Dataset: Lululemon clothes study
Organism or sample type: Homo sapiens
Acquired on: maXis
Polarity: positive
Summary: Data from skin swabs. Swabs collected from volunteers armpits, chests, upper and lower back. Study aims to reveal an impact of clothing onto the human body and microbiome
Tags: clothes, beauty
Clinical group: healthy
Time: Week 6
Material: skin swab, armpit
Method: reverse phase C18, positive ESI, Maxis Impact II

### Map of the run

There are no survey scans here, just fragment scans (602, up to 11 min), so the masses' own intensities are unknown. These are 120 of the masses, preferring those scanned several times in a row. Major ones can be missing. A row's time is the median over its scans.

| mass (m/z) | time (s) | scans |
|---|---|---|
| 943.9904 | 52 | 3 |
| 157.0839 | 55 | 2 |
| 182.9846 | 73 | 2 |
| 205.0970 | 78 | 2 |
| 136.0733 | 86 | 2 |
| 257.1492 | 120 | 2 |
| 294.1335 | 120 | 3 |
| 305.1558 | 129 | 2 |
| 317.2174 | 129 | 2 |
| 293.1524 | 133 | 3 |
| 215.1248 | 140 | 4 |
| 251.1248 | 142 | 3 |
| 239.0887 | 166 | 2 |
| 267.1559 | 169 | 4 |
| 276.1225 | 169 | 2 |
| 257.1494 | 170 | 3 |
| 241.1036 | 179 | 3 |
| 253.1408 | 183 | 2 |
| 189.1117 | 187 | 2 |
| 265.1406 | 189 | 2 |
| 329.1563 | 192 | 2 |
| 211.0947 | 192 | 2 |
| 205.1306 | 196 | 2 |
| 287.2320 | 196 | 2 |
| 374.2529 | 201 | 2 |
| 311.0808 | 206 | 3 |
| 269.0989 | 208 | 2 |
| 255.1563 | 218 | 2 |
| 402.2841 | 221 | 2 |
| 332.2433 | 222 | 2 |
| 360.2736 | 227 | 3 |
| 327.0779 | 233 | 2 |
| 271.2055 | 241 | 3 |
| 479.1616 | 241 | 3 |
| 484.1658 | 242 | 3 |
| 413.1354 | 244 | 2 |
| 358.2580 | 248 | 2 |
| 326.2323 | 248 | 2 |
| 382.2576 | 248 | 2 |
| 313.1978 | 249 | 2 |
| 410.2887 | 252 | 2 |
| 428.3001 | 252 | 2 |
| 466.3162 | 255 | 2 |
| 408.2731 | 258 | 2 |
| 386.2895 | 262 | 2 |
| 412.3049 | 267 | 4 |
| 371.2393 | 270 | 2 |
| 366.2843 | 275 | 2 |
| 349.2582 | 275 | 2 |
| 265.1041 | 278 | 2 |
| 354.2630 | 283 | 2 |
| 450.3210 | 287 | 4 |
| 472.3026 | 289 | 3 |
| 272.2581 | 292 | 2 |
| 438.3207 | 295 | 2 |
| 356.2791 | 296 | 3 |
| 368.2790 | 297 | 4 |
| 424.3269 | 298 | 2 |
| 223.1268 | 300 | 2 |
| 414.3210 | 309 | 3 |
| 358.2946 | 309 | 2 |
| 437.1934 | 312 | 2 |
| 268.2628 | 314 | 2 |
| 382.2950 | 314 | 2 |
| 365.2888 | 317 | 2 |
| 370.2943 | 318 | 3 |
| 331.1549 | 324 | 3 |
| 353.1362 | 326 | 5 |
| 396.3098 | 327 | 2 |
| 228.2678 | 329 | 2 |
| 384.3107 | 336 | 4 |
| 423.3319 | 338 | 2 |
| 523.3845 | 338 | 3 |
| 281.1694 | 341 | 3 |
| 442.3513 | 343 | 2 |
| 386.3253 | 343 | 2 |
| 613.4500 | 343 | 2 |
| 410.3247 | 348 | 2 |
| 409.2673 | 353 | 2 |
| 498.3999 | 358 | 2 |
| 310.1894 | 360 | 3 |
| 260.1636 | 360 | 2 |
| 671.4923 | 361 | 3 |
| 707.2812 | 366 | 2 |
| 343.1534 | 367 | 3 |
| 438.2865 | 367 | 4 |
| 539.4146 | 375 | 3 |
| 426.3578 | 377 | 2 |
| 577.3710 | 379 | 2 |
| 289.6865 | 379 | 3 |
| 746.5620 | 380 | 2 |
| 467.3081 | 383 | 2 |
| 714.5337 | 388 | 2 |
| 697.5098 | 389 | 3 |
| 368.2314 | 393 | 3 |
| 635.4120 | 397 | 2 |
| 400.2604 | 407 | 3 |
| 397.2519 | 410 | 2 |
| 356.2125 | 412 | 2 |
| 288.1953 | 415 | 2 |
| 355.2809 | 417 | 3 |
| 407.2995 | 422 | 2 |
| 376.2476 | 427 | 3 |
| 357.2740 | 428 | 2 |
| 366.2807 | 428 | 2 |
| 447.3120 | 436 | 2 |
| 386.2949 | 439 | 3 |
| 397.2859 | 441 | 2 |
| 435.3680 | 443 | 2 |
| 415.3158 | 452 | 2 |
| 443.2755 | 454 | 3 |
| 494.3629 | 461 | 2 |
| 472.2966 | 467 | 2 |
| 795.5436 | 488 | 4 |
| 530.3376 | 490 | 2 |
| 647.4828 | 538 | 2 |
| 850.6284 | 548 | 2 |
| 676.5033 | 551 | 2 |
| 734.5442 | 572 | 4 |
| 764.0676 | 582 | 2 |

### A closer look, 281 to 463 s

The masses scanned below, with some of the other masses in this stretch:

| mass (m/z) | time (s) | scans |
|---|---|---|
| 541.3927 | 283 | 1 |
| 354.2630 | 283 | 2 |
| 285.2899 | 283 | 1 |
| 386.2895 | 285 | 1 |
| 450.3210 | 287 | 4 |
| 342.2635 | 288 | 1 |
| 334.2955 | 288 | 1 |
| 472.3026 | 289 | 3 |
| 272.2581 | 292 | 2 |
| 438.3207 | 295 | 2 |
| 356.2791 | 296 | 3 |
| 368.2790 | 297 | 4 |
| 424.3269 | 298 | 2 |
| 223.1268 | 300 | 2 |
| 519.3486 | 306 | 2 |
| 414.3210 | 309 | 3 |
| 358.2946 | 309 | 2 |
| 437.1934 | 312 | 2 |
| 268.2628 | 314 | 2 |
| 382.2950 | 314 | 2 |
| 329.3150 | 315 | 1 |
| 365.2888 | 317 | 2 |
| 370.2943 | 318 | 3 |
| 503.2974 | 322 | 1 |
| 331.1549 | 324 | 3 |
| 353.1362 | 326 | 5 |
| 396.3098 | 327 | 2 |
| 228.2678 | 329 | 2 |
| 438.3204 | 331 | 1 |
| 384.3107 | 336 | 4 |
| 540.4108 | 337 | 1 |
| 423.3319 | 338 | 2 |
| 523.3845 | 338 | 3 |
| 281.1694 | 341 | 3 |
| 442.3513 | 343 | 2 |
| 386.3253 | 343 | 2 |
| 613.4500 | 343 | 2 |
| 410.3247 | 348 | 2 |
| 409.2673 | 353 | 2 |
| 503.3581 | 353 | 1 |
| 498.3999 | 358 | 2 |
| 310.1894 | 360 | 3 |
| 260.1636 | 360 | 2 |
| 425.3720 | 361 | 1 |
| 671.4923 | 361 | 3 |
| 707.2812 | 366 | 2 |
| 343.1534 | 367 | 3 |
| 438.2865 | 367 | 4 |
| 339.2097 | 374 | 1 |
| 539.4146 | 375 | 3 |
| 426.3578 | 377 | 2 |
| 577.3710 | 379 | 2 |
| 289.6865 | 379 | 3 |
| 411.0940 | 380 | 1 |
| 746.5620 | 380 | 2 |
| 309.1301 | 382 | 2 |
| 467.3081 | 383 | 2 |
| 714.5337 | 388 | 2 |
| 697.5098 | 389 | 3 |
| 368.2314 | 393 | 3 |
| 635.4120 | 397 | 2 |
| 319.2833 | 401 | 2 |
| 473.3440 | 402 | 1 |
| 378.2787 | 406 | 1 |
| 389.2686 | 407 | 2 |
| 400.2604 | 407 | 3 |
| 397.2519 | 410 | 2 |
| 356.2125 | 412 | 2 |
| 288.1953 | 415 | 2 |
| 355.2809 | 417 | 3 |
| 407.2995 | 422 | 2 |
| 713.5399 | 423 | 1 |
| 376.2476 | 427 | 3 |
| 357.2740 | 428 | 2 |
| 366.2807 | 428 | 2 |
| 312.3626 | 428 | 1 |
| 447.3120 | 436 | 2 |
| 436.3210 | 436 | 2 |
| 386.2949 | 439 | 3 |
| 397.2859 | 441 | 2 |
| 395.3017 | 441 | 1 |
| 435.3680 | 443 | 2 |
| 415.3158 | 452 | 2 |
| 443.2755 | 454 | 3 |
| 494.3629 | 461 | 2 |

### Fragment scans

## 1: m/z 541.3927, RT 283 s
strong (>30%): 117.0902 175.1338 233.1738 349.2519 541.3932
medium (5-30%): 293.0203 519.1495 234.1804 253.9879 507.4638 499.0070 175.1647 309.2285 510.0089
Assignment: Tentative composition C27H57O10+. Much of the strong signal is not assigned to this ion.

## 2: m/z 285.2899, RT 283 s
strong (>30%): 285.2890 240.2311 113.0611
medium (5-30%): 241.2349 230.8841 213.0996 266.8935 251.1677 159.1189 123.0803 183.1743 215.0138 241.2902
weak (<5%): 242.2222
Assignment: C17H37N2O+; most likely C17H36N2O as [M+H]+. No structure assigned. A better scan would help confirm this. Estimated probability 0.77.
Peaks:
- 123.0803 C8H11O+
- 183.1743 C12H23O+
- 240.2311 C15H30NO+ loss of C2H7N
- 285.2890 C17H37N2O+ precursor
Ranked candidates for C17H36N2O [M+H]+:
- N-[2-(dimethylamino)ethyl]tridecanamide, CCCCCCCCCCCCC(=O)NCCN(C)C, p=0.13
- N-[3-(Dimethylamino)propyl]dodecanamide, CCCCCCCCCCCC(=O)NCCCN(C)C, p=0.07
- N-[3-(ethylamino)propyl]dodecanamide, CCCCCCCCCCCC(=O)NCCCNCC, p=0.06
- other, p=0.74

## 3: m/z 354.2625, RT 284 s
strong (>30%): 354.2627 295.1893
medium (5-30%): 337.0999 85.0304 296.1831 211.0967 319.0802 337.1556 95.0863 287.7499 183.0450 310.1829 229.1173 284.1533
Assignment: Tentative composition C20H36NO4+.

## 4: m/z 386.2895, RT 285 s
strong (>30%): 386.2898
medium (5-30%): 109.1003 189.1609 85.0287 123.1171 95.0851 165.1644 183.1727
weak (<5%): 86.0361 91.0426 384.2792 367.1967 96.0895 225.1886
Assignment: Tentative composition C21H40NO5+. Estimated probability 0.69.
Peaks:
- 85.0287 C4H5O2+
- 95.0851 C7H11+
- 109.1003 C8H13+
- 123.1171 C9H15+
- 165.1644 C12H21+
- 183.1727 C12H23O+
- 386.2898 C21H40NO5+ precursor
Ranked candidates for C21H36O5 [M+NH4]+:
- Carboprost, CCCCCC(C)(O)C=CC1C(O)CC(O)C1CC=CCCCC(=O)O, p=0.08
- other, p=0.92

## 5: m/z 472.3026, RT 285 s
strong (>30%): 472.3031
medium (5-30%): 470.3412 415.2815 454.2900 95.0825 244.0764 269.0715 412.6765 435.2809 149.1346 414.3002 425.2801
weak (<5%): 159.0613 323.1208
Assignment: Tentative composition C26H43NNaO5+. A better scan would help confirm this.

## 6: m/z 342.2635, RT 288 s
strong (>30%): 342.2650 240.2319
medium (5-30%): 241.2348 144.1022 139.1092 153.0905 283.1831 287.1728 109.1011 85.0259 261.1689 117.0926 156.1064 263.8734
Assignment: Tentative composition C19H36NO4+. A better scan would help confirm this.

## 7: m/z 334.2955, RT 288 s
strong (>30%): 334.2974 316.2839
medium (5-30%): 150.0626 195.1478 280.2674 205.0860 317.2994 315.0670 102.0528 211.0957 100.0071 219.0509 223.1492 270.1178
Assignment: Tentative composition C18H40NO4+. Another ion of the same compound would help confirm this. Much of the strong signal is not assigned to this ion.

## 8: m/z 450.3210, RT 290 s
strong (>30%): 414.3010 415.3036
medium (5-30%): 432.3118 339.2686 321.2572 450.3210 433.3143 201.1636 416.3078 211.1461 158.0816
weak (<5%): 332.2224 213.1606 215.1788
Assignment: C26H43NO5, seen as [M+H]+. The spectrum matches Glycoursodeoxycholic acid, CC12CCC3C(C(O)CC4CC(O)CCC43C)C1CCC2C(C)CCC(=O)NCC(=O)O (MSI level 2). Compound class: Lipids and lipid-like molecules > Steroids and steroid derivatives.
Peaks:
- 158.0816 C7H12NO3+
- 201.1636 C15H21+
- 211.1461 C16H19+
- 215.1788 C16H23+
- 321.2572 C24H33+
- 339.2686 C24H35O+
- 414.3010 C26H40NO3+ loss of 2 H2O
- 432.3118 C26H42NO4+ loss of H2O
- 450.3210 C26H44NO5+ precursor

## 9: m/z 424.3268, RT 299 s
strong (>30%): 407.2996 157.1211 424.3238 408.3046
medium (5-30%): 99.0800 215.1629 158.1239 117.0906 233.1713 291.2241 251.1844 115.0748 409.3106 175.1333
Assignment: C21H46NO7+; most likely C21H42O7 as [M+NH4]+. No structure assigned. Estimated probability 0.91.
Peaks:
- 99.0800 C6H11O+
- 115.0748 C6H11O2+
- 117.0906 C6H13O2+
- 157.1211 C9H17O2+
- 175.1333 C9H19O3+
- 215.1629 C12H23O3+
- 251.1844 C12H27O5+
- 407.2996 C21H43O7+ loss of NH3
- 424.3238 C21H46NO7+ precursor
Ranked candidates for C21H42O7 [M+NH4]+:
- C=CCOCC(C)OCC(C)OCC(C)OCC(C)OCC(C)OCC(C)O, p=0.48
- 1,5,9,13,17,21,25-heptaoxacyclooctacosane, C1COCCCOCCCOCCCOCCCOCCCOCCCOC1, p=0.03
- other, p=0.49

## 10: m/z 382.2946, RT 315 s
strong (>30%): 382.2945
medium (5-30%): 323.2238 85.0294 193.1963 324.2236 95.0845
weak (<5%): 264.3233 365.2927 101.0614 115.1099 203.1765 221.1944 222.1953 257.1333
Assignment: Level 3: CAR 15:2 | C22H39NO4 | [M+H]+.
Peaks:
- 85.0294 C4H5O2+
- 95.0845 C7H11+
- 101.0614 C5H9O2+
- 115.1099 C7H15O+
- 193.1963 C14H25+
- 323.2238 C19H31O4+ loss of C3H9N
- 382.2945 C22H40NO4+ precursor

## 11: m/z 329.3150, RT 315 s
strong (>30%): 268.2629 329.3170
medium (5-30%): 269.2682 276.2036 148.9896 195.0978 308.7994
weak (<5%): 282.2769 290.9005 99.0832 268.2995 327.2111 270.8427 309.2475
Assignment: C19H41N2O2+; most likely C19H40N2O2 as [M+H]+. No structure assigned. Estimated probability 0.92.
Peaks:
- 268.2629 C17H34NO+ loss of C2H7NO
- 268.2995 C18H38N+ loss of CH3NO2
- 282.2769 C18H36NO+ loss of CH5NO
- 329.3170 C19H41N2O2+ precursor
Ranked candidates for C19H40N2O2 [M+H]+:
- N,N-dimethyl-3-(tetradecanoylamino)propan-1-amine oxide, CCCCCCCCCCCCCC(=O)NCCC[N+](C)(C)[O-], p=0.50
- other, p=0.50

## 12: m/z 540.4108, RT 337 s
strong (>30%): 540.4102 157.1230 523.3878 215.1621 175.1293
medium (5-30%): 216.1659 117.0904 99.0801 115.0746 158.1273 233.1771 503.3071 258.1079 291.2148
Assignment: Composition C27H58NO9+; not identified further. Estimated probability 0.98.
Peaks:
- 99.0801 C6H11O+
- 115.0746 C6H11O2+
- 117.0904 C6H13O2+
- 157.1230 C9H17O2+
- 215.1621 C12H23O3+
- 291.2148 C15H31O5+
- 523.3878 C27H55O9+ loss of NH3
- 540.4102 C27H58NO9+ precursor

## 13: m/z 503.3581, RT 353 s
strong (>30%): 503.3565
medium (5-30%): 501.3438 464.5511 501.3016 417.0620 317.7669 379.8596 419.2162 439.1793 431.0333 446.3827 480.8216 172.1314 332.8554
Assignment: Tentative composition C25H52NaO8+. Another ion of the same compound would help confirm this.

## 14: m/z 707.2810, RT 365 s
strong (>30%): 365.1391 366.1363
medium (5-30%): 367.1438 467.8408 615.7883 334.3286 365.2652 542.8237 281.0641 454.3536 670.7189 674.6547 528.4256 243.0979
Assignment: Tentatively Di(propylene glycol) dibenzoate, CC(COCC(C)OC(=O)c1ccccc1)OC(=O)c1ccccc1 (C20H22O5, [2M+Na]+). Another ion of the same compound would help confirm this. Estimated probability 0.67.
Peaks:
- 243.0979 C13H16NaO3+

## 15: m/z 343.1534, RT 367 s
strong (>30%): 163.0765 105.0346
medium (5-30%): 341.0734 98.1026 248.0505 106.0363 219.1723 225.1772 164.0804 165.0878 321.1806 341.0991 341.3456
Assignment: Appears at about the same time as scan 14, and the two masses fit one molecule, C20H22O5, as [2M+Na]+ there and [M+H]+ here. Likely Di(propylene glycol) dibenzoate, CC(COCC(C)OC(=O)c1ccccc1)OC(=O)c1ccccc1 (C20H22O5, [M+H]+). Estimated probability 0.72.
Peaks:
- 105.0346 C7H5O+ benzoyl
- 163.0765 C10H11O2+
Ranked candidates for C20H22O5 [M+H]+:
- Di(propylene glycol) dibenzoate, CC(COCC(C)OC(=O)c1ccccc1)OC(=O)c1ccccc1, p=0.72
- 3-(3-benzoyloxypropoxy)propyl benzoate, O=C(OCCCOCCCOC(=O)c1ccccc1)c1ccccc1, p=0.10
- 2-(2-benzoyloxypropoxy)propyl benzoate, CC(COC(=O)c1ccccc1)OCC(C)OC(=O)c1ccccc1, p=0.10
- other, p=0.08

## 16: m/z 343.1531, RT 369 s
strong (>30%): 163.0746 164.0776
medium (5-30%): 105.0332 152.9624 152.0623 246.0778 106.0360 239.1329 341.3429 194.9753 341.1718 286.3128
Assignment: Appears at about the same time as scan 14, and the two masses fit one molecule, C20H22O5, as [2M+Na]+ there and [M+H]+ here. Tentatively Di(propylene glycol) dibenzoate, CC(COCC(C)OC(=O)c1ccccc1)OC(=O)c1ccccc1 (C20H22O5, [M+H]+). A better scan would help confirm this. Estimated probability 0.67.
Peaks:
- 105.0332 C7H5O+
- 163.0746 C10H11O2+
Ranked candidates for C20H22O5 [M+H]+:
- Di(propylene glycol) dibenzoate, CC(COCC(C)OC(=O)c1ccccc1)OC(=O)c1ccccc1, p=0.67
- 3-(3-benzoyloxypropoxy)propyl benzoate, O=C(OCCCOCCCOC(=O)c1ccccc1)c1ccccc1, p=0.08
- 2-(2-benzoyloxypropoxy)propyl benzoate, CC(COC(=O)c1ccccc1)OCC(C)OC(=O)c1ccccc1, p=0.08
- other, p=0.17

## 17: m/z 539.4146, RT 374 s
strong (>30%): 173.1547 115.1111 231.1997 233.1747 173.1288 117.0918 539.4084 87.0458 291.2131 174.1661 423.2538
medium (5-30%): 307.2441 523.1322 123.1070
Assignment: Tentative composition C28H59O9+. Much of the strong signal is not assigned to this ion.

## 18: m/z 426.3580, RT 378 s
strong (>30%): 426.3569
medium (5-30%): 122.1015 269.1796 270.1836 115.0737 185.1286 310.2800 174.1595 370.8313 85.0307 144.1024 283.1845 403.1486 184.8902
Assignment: Tentative composition C25H48NO4+.

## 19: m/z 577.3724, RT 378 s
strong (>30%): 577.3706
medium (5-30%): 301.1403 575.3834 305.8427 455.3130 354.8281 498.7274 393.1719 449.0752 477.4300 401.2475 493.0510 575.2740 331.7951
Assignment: Tentative composition C28H58KO9+. Another ion of the same compound would help confirm this.

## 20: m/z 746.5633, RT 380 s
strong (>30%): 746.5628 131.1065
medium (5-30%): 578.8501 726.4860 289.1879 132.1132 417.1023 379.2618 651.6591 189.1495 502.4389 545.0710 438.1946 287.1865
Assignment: Tentative composition C37H80NO13+. Another ion of the same compound would help confirm this.

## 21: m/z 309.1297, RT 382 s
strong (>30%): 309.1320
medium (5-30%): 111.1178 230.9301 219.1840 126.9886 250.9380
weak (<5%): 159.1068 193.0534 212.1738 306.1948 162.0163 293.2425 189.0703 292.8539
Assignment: Composition C14H22NaO6+; not identified further. Another ion of the same compound would help confirm this.

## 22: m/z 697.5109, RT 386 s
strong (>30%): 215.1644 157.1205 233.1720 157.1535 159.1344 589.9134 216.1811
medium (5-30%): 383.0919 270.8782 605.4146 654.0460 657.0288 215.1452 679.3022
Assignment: Tentative composition C36H73O12+. A better scan would help confirm this. Much of the strong signal is not assigned to this ion.

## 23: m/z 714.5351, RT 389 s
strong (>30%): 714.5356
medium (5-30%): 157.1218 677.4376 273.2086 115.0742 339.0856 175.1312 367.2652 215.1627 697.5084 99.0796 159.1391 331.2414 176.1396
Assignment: Tentative composition C36H76NO12+. Another ion of the same compound would help confirm this.

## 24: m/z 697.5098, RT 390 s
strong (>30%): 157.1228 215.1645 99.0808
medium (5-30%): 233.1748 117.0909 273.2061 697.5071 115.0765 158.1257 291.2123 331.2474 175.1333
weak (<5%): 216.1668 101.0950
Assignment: Tentative composition C36H73O12+. Estimated probability 0.71.
Peaks:
- 99.0808 C6H11O+
- 101.0950 C6H13O+
- 115.0765 C6H11O2+
- 117.0909 C6H13O2+
- 157.1228 C9H17O2+
- 175.1333 C9H19O3+
- 215.1645 C12H23O3+
- 233.1748 C12H25O4+
- 273.2061 C15H29O4+
- 291.2123 C22H27+
- 331.2474 C18H35O5+
- 697.5071 C36H73O12+ precursor
Ranked candidates:
- C=CCOCC(C)OCC(C)OCC(C)OCC(C)OCC(C)OCC(C)OCC(C)OCC(C)OCC(C)OCC(C)OCC(C)O as [M+H]+ (in silico), p=0.13
- PPG (12), CC(O)COC(C)COC(C)COC(C)COC(C)COC(C)COC(C)COC(C)COC(C)COC(C)COC(C)COC(C)CO as [M+H-H2O]+, p=0.03
- C=CCOC(C)COC(C)COC(C)COC(C)COC(C)COC(C)COC(C)COC(C)COC(C)COC(C)COC(C)CO as [M+H]+ (in silico), p=0.03
- other, p=0.81

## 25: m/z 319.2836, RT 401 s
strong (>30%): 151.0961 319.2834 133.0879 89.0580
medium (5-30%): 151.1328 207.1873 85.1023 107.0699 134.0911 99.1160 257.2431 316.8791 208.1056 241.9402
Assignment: C18H39O4+; most likely C18H38O4 as [M+H]+. No structure assigned. Estimated probability 0.92. Class: Organooxygen compounds.
Peaks:
- 85.1023 C6H13+
- 99.1160 C7H15+
- 107.0699 C4H11O3+
- 151.0961 C6H15O4+
- 319.2834 C18H39O4+ precursor
Ranked candidates for C18H38O4 [M+H]+:
- Triethylene Glycol Monododecyl Ether, CCCCCCCCCCCCOCCOCCOCCO, p=0.19
- 2-[2-[2-(4-methylundecoxy)ethoxy]ethoxy]ethanol, CCCCCCCC(C)CCCOCCOCCOCCO, p=0.05
- other, p=0.76

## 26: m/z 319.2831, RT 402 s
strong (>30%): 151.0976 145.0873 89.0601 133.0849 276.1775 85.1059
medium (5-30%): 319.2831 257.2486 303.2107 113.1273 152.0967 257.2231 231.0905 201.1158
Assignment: C18H39O4+; most likely C18H38O4 as [M+H]+. No structure assigned.

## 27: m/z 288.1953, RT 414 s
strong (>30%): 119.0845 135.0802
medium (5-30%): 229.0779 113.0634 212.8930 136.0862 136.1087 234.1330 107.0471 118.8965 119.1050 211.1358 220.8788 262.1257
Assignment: C18H26NO2+; most likely C18H22O2 as [M+NH4]+. No structure assigned. Estimated probability 0.91. Class: Benzene and substituted derivatives. A better scan would help confirm this.
Peaks:
- 119.0845 C9H11+
- 119.1050 C6H15O2+
- 135.0802 C9H11O+

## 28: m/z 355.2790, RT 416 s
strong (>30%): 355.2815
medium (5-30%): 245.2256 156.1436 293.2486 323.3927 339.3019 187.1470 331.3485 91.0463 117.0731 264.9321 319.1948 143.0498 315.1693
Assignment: Tentative composition C19H40NaO4+. Another ion of the same compound would help confirm this.

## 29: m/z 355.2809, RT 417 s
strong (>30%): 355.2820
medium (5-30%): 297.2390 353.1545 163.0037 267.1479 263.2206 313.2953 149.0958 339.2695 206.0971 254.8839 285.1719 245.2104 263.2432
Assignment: Tentative composition C21H39O4+. A better scan would help confirm this.

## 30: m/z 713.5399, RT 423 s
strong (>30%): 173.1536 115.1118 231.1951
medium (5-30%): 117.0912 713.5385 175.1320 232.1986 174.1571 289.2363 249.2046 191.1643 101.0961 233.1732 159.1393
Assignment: Composition C37H77O12+; not identified further. Estimated probability 0.92. Class: Organooxygen compounds.
Peaks:
- 101.0961 C6H13O+
- 115.1118 C7H15O+
- 117.0912 C6H13O2+
- 159.1393 C9H19O2+
- 173.1536 C10H21O2+
- 175.1320 C9H19O3+
- 191.1643 C10H23O3+
- 231.1951 C13H27O3+
- 233.1732 C12H25O4+
- 249.2046 C13H29O4+
- 289.2363 C16H33O4+
- 713.5385 C37H77O12+ precursor

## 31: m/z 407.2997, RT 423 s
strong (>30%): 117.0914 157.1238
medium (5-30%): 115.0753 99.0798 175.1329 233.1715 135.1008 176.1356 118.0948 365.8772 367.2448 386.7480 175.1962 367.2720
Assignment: Tentative composition C21H43O7+. Estimated probability 0.60.
Peaks:
- 99.0798 C6H11O+
- 115.0753 C6H11O2+
- 117.0914 C6H13O2+
- 135.1008 C6H15O3+
- 157.1238 C9H17O2+
- 175.1329 C9H19O3+
- 367.2720 C18H39O7+ loss of C3H4
Ranked candidates for C21H42O7 [M+H]+:
- C=CCOCC(C)OCC(C)OCC(C)OCC(C)OCC(C)OCC(C)O, p=0.11
- C=C(C)OCC(C)OCC(C)OCC(C)OCC(C)OCC(C)OCC(C)O (in silico), p=0.05
- other, p=0.84

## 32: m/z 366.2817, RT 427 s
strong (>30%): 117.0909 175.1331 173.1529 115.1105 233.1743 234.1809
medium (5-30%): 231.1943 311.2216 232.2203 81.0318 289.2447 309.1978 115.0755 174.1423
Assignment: Candidate ion formulas, none certain: C18H40NO6+, score 0.13.

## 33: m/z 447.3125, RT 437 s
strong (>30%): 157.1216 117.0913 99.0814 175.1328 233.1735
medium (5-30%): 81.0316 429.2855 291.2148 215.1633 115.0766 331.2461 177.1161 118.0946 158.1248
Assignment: Candidate ion formulas, none certain: C21H43N4O6+, score 0.10.

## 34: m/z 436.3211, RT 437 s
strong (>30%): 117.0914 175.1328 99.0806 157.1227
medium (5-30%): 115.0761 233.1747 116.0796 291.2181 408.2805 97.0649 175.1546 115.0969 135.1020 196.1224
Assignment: Tentative composition C22H46NO7+. Another ion of the same compound would help confirm this. Estimated probability 0.53.
Peaks:
- 97.0649 C6H9O+
- 99.0806 C6H11O+
- 115.0761 C6H11O2+
- 117.0914 C6H13O2+
- 135.1020 C6H15O3+
- 157.1227 C9H17O2+
- 175.1328 C9H19O3+
- 233.1747 C12H25O4+
- 291.2181 C15H31O5+

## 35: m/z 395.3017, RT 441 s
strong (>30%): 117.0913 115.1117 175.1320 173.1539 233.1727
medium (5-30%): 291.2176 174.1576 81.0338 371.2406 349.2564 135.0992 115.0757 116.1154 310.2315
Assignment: C20H43O7+; most likely C20H42O7 as [M+H]+. No structure assigned. Estimated probability 0.95. Class: Organooxygen compounds.
Peaks:
- 81.0338 C5H5O+
- 115.0757 C6H11O2+
- 115.1117 C7H15O+
- 117.0913 C6H13O2+
- 173.1539 C10H21O2+
- 175.1320 C9H19O3+
- 233.1727 C12H25O4+
- 291.2176 C15H31O5+
- 349.2564 C18H37O6+ loss of C2H6O

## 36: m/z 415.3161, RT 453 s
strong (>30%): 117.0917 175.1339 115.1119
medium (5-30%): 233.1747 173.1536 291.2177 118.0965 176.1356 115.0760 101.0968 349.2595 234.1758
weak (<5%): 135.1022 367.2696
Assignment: Candidate ion formulas, none certain: C22H43N2O5+, score 0.29.

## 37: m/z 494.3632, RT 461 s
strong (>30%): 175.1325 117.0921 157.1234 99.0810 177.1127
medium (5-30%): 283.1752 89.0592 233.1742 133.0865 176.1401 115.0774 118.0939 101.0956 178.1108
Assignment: Small ions: 89.0592 C4H9O2+. Commonly read as 89.0592 (polyethylene glycol unit), though other structures fit.

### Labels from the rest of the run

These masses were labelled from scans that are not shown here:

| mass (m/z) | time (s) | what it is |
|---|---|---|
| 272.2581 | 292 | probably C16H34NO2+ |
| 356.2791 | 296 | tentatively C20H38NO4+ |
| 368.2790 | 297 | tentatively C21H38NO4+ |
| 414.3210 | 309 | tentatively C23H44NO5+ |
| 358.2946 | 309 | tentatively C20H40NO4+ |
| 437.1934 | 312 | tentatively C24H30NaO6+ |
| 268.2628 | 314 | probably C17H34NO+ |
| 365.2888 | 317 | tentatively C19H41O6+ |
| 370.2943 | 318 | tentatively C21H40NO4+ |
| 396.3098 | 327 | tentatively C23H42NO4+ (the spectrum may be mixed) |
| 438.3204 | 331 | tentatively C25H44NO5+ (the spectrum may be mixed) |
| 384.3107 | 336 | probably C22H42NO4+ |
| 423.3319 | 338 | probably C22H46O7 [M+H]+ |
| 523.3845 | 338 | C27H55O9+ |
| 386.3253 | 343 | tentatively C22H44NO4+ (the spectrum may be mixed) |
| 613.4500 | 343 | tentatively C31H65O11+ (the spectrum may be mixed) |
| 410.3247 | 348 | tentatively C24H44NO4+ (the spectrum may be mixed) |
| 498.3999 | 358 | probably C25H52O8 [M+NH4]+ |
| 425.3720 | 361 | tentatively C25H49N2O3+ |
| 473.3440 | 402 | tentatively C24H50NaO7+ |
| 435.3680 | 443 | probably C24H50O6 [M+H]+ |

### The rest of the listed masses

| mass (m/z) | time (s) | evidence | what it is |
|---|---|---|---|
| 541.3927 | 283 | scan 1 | tentatively C27H57O10+ (the spectrum may be mixed) |
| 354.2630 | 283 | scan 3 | tentatively C20H36NO4+ |
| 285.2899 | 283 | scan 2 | probably C17H36N2O [M+H]+ |
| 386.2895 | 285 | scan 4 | tentatively C21H40NO5+ |
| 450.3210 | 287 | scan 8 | putatively Glycoursodeoxycholic acid, C26H43NO5 [M+H]+ |
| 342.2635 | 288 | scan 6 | tentatively C19H36NO4+ |
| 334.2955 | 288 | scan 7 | tentatively C18H40NO4+ (the spectrum may be mixed) |
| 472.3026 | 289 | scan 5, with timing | probably [M+Na]+ of the molecule that gives 450.3210 (putatively Glycoursodeoxycholic acid) |
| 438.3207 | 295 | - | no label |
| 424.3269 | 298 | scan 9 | probably C21H42O7 [M+NH4]+ |
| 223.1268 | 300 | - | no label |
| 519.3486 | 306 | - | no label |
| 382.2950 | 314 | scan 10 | CAR 15:2, C22H39NO4 [M+H]+ |
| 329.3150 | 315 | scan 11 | probably C19H40N2O2 [M+H]+ |
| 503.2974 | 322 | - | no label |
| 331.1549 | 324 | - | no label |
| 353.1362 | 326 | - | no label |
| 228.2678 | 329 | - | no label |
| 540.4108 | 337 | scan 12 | C27H58NO9+ |
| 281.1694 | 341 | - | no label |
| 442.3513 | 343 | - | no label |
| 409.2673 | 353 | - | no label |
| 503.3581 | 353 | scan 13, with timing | probably [M+Na]+ of the molecule that gives 498.3999 (C25H52O8) |
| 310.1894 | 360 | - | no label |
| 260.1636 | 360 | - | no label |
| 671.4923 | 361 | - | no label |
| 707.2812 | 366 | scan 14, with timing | probably [2M+Na]+ of the molecule that gives 343.1534 (likely Di(propylene glycol) dibenzoate), usually a lab contaminant |
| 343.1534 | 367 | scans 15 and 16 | likely Di(propylene glycol) dibenzoate, C20H22O5 [M+H]+, usually a lab contaminant |
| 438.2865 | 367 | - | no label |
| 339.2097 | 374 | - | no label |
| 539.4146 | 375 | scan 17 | tentatively C28H59O9+ (the spectrum may be mixed) |
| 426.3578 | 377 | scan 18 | tentatively C25H48NO4+ |
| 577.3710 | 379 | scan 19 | tentatively C28H58KO9+ |
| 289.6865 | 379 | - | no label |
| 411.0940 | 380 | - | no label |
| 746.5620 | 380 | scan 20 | tentatively C37H80NO13+ |
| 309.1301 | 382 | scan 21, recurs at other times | probably C14H22NaO6+ (perhaps background, or a peak's tail) |
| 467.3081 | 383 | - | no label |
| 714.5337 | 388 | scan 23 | tentatively C36H76NO12+ |
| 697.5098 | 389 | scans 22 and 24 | tentatively C36H73O12+ (the spectrum may be mixed) |
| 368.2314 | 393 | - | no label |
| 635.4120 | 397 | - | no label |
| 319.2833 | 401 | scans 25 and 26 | probably C18H38O4 [M+H]+ |
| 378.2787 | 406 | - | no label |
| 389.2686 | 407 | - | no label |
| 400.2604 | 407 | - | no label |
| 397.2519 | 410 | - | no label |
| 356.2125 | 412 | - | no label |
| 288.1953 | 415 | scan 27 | probably C18H22O2 [M+NH4]+ |
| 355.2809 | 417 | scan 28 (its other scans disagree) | tentatively C19H40NaO4+ |
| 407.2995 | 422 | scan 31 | tentatively C21H43O7+ |
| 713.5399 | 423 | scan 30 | C37H77O12+ |
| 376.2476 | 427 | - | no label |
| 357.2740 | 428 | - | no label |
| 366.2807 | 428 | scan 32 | no label |
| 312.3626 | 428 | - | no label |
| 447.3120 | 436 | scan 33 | no label |
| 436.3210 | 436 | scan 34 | tentatively C22H46NO7+ |
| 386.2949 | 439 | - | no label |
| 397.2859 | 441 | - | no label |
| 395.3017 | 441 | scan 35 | probably C20H42O7 [M+H]+ |
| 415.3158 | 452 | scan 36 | no label |
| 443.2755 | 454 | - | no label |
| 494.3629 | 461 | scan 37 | no label |

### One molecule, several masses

- At 287 s, 2 masses probably come from one molecule, putatively Glycoursodeoxycholic acid (C26H43NO5): 450.3210 [M+H]+ and 472.3026 [M+Na]+.
- At 358 s, 2 masses probably come from one molecule, C25H52O8: 498.3999 [M+NH4]+ and 503.3581 [M+Na]+.
- At 367 s, 2 masses probably come from one molecule, likely Di(propylene glycol) dibenzoate (C20H22O5), usually a lab contaminant: 343.1534 [M+H]+ and 707.2812 [2M+Na]+.